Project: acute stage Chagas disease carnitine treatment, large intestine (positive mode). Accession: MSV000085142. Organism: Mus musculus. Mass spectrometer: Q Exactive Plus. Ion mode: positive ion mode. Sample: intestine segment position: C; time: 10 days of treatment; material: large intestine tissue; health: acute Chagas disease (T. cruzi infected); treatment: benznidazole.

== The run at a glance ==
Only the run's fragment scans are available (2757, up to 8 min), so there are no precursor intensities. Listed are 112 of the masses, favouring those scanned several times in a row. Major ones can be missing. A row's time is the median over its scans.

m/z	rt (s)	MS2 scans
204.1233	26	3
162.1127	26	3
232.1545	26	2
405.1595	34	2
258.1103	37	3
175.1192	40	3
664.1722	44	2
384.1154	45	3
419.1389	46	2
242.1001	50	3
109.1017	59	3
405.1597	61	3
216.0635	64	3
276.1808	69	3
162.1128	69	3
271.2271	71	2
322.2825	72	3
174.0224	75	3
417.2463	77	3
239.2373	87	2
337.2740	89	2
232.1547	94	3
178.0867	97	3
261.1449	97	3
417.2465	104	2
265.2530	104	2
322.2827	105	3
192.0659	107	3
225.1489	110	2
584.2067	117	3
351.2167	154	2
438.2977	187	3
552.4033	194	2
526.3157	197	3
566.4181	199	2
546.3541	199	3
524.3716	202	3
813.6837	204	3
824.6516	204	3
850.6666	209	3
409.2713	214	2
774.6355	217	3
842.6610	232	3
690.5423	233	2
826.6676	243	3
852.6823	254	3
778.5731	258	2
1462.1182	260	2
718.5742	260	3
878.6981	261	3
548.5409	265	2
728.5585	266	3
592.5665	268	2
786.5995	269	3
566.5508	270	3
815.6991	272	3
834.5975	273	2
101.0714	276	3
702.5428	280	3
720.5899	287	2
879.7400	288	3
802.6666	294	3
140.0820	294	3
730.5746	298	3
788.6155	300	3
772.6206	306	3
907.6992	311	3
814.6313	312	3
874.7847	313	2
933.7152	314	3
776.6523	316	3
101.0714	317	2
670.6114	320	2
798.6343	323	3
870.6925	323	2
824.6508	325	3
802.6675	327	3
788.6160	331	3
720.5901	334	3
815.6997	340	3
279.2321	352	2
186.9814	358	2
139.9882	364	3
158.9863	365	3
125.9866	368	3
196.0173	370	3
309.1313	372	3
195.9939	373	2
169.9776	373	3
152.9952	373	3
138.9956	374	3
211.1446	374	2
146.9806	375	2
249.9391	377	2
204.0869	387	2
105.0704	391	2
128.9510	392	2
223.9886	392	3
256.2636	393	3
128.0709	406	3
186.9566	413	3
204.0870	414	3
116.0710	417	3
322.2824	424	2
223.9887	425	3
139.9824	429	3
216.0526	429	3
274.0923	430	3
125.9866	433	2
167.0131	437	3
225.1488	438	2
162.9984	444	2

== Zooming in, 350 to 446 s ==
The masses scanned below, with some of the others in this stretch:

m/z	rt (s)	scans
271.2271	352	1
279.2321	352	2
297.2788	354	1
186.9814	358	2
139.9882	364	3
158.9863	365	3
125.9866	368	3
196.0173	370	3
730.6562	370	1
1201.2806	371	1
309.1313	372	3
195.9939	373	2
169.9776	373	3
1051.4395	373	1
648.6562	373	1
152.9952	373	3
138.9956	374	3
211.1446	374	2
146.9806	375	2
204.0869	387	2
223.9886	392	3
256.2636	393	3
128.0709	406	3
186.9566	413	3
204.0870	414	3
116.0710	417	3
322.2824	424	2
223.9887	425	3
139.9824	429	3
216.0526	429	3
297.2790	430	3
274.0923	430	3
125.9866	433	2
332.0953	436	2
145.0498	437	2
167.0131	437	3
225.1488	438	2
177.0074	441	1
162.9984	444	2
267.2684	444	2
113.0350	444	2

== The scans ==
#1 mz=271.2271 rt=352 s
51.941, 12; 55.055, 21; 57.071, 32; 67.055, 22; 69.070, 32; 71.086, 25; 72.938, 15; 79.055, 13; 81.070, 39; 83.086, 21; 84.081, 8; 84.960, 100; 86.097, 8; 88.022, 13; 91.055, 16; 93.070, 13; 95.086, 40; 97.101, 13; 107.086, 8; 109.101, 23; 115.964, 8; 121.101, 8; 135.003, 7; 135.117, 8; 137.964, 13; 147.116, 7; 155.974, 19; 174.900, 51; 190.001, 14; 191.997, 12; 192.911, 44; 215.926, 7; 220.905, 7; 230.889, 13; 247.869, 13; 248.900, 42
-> Best ion formula, uncertain: C16H31O3+. Much of the strong signal is not assigned to this ion.

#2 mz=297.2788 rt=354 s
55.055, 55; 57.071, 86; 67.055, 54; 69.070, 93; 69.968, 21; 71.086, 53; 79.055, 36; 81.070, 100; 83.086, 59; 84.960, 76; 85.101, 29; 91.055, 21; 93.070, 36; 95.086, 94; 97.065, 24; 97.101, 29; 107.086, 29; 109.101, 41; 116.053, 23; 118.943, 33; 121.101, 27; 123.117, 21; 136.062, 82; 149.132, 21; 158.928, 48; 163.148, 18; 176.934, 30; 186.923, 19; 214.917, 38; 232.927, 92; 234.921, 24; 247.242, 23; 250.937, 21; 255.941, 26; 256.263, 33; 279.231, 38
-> By mass alone: 123.117 C9H15+, 109.101 C8H13+, 97.101 C7H13+, 95.086 C7H11+, 93.070 C7H9+, 91.055 C7H7+, 85.101 C6H13+, 83.086 C6H11+, 81.070 C6H9+, 79.055 C6H7+, 71.086 C5H11+, 69.070 C5H9+, 67.055 C5H7+, 57.071 C4H9+, 55.055 C4H7+. Often a marker: 91.055 (benzyl or tropylium); isomers are possible. No formula scored well. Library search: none.

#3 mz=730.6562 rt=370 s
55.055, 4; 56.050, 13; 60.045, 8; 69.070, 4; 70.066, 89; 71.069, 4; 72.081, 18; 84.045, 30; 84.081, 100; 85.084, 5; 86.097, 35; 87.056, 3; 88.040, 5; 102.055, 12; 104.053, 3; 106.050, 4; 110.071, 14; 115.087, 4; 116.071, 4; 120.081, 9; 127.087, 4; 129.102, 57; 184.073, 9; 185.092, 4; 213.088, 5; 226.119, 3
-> By mass alone: 120.081 C8H10N+, 110.071 C5H8N3+, 102.055 C4H8NO2+, 86.097 C5H12N+, 84.081 C5H10N+, 84.045 C4H6NO+, 72.081 C4H10N+, 70.066 C4H8N+, 60.045 C2H6NO+, 56.050 C3H6N+. Often a marker: 84.081 (lysine or pipecolate immonium), 84.045 (glutamate or glutamine fragment), 70.066 (proline immonium); isomers are possible. No formula scored well. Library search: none.

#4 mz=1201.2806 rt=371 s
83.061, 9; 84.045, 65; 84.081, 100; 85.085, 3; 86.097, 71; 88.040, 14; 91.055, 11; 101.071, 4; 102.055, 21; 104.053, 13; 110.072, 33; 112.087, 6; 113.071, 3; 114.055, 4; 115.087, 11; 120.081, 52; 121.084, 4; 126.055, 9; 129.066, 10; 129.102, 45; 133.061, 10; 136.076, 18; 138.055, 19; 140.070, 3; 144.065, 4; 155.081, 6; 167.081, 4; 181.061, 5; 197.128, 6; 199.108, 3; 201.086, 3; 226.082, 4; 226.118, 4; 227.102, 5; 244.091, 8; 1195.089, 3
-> By mass alone: 129.066 C5H9N2O2+, 126.055 C6H8NO2+, 120.081 C8H10N+, 115.087 C5H11N2O+, 112.087 C5H10N3+, 110.072 C5H8N3+, 102.055 C4H8NO2+, 91.055 C7H7+, 88.040 C3H6NO2+, 86.097 C5H12N+, 84.081 C5H10N+, 84.045 C4H6NO+, 83.061 C4H7N2+. Often a marker: 120.081 (phenylalanine immonium), 110.072 (histidine immonium), 86.097 (leucine or isoleucine immonium); isomers are possible. No formula scored well. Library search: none.

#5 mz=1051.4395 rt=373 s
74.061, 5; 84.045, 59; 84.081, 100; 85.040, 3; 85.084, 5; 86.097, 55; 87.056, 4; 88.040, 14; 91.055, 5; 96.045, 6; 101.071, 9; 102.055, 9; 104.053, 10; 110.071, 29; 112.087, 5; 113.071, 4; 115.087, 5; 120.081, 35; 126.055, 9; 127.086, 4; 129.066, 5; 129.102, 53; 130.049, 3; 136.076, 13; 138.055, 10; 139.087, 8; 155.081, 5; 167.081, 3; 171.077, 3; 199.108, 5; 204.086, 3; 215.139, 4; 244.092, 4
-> By mass alone: 129.066 C5H9N2O2+, 120.081 C8H10N+, 110.071 C5H8N3+, 102.055 C4H8NO2+, 101.071 C4H9N2O+, 88.040 C3H6NO2+, 86.097 C5H12N+, 84.081 C5H10N+, 84.045 C4H6NO+. Often a marker: 120.081 (phenylalanine immonium), 110.071 (histidine immonium), 86.097 (leucine or isoleucine immonium); isomers are possible. No formula scored well. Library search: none.

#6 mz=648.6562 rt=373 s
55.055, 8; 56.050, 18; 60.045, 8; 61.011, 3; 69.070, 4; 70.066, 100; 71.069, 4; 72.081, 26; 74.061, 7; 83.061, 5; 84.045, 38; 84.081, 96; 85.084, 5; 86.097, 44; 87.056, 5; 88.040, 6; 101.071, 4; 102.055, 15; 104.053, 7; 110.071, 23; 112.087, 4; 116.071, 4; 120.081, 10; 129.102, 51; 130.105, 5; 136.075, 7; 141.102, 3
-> By mass alone: 120.081 C8H10N+, 110.071 C5H8N3+, 102.055 C4H8NO2+, 88.040 C3H6NO2+, 86.097 C5H12N+, 84.081 C5H10N+, 84.045 C4H6NO+, 83.061 C4H7N2+, 74.061 C3H8NO+, 72.081 C4H10N+, 70.066 C4H8N+, 60.045 C2H6NO+, 56.050 C3H6N+, 55.055 C4H7+. Often a marker: 110.071 (histidine immonium), 86.097 (leucine or isoleucine immonium), 84.081 (lysine or pipecolate immonium); isomers are possible. No formula scored well. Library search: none.

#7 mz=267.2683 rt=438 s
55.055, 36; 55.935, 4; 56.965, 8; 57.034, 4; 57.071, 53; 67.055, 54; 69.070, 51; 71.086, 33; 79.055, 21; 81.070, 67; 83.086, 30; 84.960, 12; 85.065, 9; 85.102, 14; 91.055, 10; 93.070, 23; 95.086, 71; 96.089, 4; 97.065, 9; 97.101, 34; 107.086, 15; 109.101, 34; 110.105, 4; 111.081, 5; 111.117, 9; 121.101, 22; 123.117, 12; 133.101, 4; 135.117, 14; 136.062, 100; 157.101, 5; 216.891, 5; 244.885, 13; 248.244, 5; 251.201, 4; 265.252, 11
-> The ion is C18H35O+. Estimated probability 0.93.
Peak formulas, by exact mass: m/z 135.117 C10H15+ | m/z 123.117 C9H15+ | m/z 121.101 C9H13+ | m/z 111.117 C8H15+ | m/z 111.081 C7H11O+ | m/z 109.101 C8H13+ | m/z 107.086 C8H11+ | m/z 97.101 C7H13+ | m/z 97.065 C6H9O+ | m/z 95.086 C7H11+ | m/z 93.070 C7H9+ | m/z 85.102 C6H13+ | m/z 85.065 C5H9O+ | m/z 83.086 C6H11+ | m/z 81.070 C6H9+ | m/z 79.055 C6H7+ | m/z 71.086 C5H11+ | m/z 69.070 C5H9+ | m/z 67.055 C5H7+ | m/z 57.071 C4H9+ | m/z 57.034 C3H5O+ | m/z 55.055 C4H7+

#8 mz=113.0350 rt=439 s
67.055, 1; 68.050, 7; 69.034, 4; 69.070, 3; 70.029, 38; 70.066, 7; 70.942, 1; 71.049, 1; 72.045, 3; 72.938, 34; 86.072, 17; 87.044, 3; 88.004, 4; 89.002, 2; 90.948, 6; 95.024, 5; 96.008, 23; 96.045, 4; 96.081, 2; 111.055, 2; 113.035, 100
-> [M+H]+ of C4H4N2O2; a weak lead is Uracil, O=c1cc[nH]c(=O)[nH]1 or something close to it.

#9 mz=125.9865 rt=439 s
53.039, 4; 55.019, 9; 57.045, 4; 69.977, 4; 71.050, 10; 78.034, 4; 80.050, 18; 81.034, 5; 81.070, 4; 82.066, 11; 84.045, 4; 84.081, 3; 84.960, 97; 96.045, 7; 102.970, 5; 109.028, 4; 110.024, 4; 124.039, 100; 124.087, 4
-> No formula scored well. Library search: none.

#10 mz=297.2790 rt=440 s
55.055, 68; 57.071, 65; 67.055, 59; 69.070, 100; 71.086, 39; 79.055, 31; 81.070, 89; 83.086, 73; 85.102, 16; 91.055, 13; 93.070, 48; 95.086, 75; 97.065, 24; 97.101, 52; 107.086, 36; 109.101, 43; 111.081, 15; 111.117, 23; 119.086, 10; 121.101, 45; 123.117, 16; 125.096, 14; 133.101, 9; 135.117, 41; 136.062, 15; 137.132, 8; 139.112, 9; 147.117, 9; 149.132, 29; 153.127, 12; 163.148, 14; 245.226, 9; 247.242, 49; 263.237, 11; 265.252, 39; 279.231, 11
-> A weak lead: FA 18:1 methyl ester, C19H36O2, [M+H]+. Estimated probability 0.64.
Peak formulas, by exact mass: m/z 265.252 C18H33O+ | m/z 263.237 C18H31O+ | m/z 247.242 C18H31+ | m/z 245.226 C18H29+ | m/z 163.148 C12H19+ | m/z 153.127 C10H17O+ | m/z 149.132 C11H17+ | m/z 147.117 C11H15+ | m/z 139.112 C9H15O+ | m/z 137.132 C10H17+ | m/z 135.117 C10H15+ | m/z 133.101 C10H13+ | m/z 125.096 C8H13O+ | m/z 123.117 C9H15+ | m/z 121.101 C9H13+ | m/z 119.086 C9H11+ | m/z 111.117 C8H15+ | m/z 111.081 C7H11O+ | m/z 109.101 C8H13+ | m/z 107.086 C8H11+ | m/z 97.101 C7H13+ | m/z 97.065 C6H9O+ | m/z 95.086 C7H11+ | m/z 93.070 C7H9+ | m/z 91.055 C7H7+ | m/z 85.102 C6H13+ | m/z 83.086 C6H11+ | m/z 81.070 C6H9+ | m/z 79.055 C6H7+ | m/z 71.086 C5H11+ | m/z 69.070 C5H9+ | m/z 67.055 C5H7+ | m/z 57.071 C4H9+ | m/z 55.055 C4H7+

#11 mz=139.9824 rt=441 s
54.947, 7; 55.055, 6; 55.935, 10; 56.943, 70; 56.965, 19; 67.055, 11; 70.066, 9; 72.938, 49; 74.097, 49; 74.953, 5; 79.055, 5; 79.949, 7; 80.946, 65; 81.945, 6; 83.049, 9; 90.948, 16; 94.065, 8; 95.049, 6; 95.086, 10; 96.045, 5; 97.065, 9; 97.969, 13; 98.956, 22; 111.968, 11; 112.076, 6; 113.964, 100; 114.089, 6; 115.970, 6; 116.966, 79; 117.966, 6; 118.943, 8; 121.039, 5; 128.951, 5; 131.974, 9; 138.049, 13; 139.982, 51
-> Likely inorganic or metal-containing ion. Estimated probability 0.80.

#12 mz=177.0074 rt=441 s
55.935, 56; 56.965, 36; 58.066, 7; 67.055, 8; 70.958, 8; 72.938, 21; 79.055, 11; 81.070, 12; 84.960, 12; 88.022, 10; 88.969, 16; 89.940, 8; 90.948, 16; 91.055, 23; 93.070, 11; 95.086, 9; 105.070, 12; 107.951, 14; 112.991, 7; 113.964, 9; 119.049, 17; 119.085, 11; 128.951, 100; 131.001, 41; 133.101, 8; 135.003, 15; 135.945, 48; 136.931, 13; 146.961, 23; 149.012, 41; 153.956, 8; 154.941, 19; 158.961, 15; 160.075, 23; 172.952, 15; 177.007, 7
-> Reads as iron adduct ion (FeC2H9N4O2+). Estimated probability 0.94.

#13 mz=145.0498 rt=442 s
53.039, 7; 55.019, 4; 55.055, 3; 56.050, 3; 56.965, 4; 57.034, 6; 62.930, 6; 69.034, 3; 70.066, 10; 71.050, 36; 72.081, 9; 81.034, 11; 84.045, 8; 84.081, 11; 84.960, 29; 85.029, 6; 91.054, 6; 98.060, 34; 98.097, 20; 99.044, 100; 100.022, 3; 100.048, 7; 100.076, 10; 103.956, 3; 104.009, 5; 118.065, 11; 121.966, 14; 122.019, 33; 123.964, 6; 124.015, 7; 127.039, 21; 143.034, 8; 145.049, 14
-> Precursor loses H2O to 127.039, CH2O2 to 99.044, CH2O2 + H2O to 81.034, C2H2O3 to 71.050. By mass alone: 99.044 C5H7O2+, 91.054 C7H7+, 85.029 C4H5O2+, 84.045 C4H6NO+, 81.034 C5H5O+, 71.050 C4H7O+, 57.034 C3H5O+, 53.039 C4H5+. No formula scored well. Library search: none.

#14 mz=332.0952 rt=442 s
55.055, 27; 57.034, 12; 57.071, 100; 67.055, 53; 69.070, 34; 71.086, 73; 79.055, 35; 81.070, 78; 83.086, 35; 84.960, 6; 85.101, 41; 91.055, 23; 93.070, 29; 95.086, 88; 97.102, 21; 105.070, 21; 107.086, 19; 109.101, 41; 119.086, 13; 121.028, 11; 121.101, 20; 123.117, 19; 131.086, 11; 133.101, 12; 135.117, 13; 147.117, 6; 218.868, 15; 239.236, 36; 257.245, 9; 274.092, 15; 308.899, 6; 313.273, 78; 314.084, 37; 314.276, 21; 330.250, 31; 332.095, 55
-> [M+Na]+ of C11H19NO9; a weak lead is N-acetylneuraminate, CC(=O)NC1C(O)CC(O)(C(=O)O)OC1C(O)C(O)CO or something close to it. This ion alone may not settle the call. Estimated probability 0.56.
Peak formulas, by exact mass: m/z 332.095 precursor | m/z 314.084 C11H17NNaO8+ | m/z 274.092 C11H16NO7+ | m/z 133.101 C10H13+ | m/z 131.086 C10H11+ | m/z 123.117 C9H15+ | m/z 121.101 C9H13+ | m/z 121.028 C7H5O2+ | m/z 119.086 C9H11+ | m/z 109.101 C8H13+ | m/z 107.086 C8H11+ | m/z 105.070 C8H9+ | m/z 97.102 C7H13+ | m/z 95.086 C7H11+ | m/z 93.070 C7H9+ | m/z 91.055 C7H7+ | m/z 85.101 C6H13+ | m/z 83.086 C6H11+ | m/z 81.070 C6H9+ | m/z 79.055 C6H7+ | m/z 71.086 C5H11+ | m/z 69.070 C5H9+ | m/z 67.055 C5H7+ | m/z 57.071 C4H9+ | m/z 57.034 C3H5O+ | m/z 55.055 C4H7+

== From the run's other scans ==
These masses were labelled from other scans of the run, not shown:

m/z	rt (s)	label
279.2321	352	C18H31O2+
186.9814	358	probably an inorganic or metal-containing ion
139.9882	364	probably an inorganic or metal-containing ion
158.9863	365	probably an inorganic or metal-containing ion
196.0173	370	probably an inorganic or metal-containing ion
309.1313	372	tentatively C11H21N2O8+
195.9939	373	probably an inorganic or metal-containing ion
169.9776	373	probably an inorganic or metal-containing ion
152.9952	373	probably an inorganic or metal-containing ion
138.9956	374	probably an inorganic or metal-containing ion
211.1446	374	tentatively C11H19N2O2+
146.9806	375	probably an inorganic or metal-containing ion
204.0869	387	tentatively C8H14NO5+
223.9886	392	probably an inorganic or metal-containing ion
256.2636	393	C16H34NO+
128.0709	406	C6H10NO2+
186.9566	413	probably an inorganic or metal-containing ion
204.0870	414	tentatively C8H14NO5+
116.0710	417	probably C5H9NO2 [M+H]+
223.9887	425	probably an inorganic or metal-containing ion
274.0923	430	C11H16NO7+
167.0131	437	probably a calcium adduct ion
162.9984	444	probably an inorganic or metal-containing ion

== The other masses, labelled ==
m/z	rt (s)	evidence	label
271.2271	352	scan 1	tentatively C16H31O3+ (the spectrum may be mixed)
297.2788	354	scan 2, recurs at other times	not assigned (perhaps background, or a peak's tail)
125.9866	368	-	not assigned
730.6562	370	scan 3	not assigned
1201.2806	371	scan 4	not assigned
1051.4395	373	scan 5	not assigned
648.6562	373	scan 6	not assigned
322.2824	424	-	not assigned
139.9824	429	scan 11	probably an inorganic or metal-containing ion
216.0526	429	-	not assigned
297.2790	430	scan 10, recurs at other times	tentatively FA 18:1 methyl ester, C19H36O2 [M+H]+ (perhaps background, or a peak's tail)
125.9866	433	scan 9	not assigned
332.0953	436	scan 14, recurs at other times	tentatively N-acetylneuraminate or an isomer, C11H19NO9 [M+Na]+ (perhaps background, or a peak's tail)
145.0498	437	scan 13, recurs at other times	not assigned (perhaps background, or a peak's tail)
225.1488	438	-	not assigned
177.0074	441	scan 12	probably an iron adduct ion
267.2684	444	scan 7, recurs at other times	C18H35O+ (perhaps background, or a peak's tail)
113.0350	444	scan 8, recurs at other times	tentatively Uracil or an isomer, C4H4N2O2 [M+H]+ (perhaps background, or a peak's tail)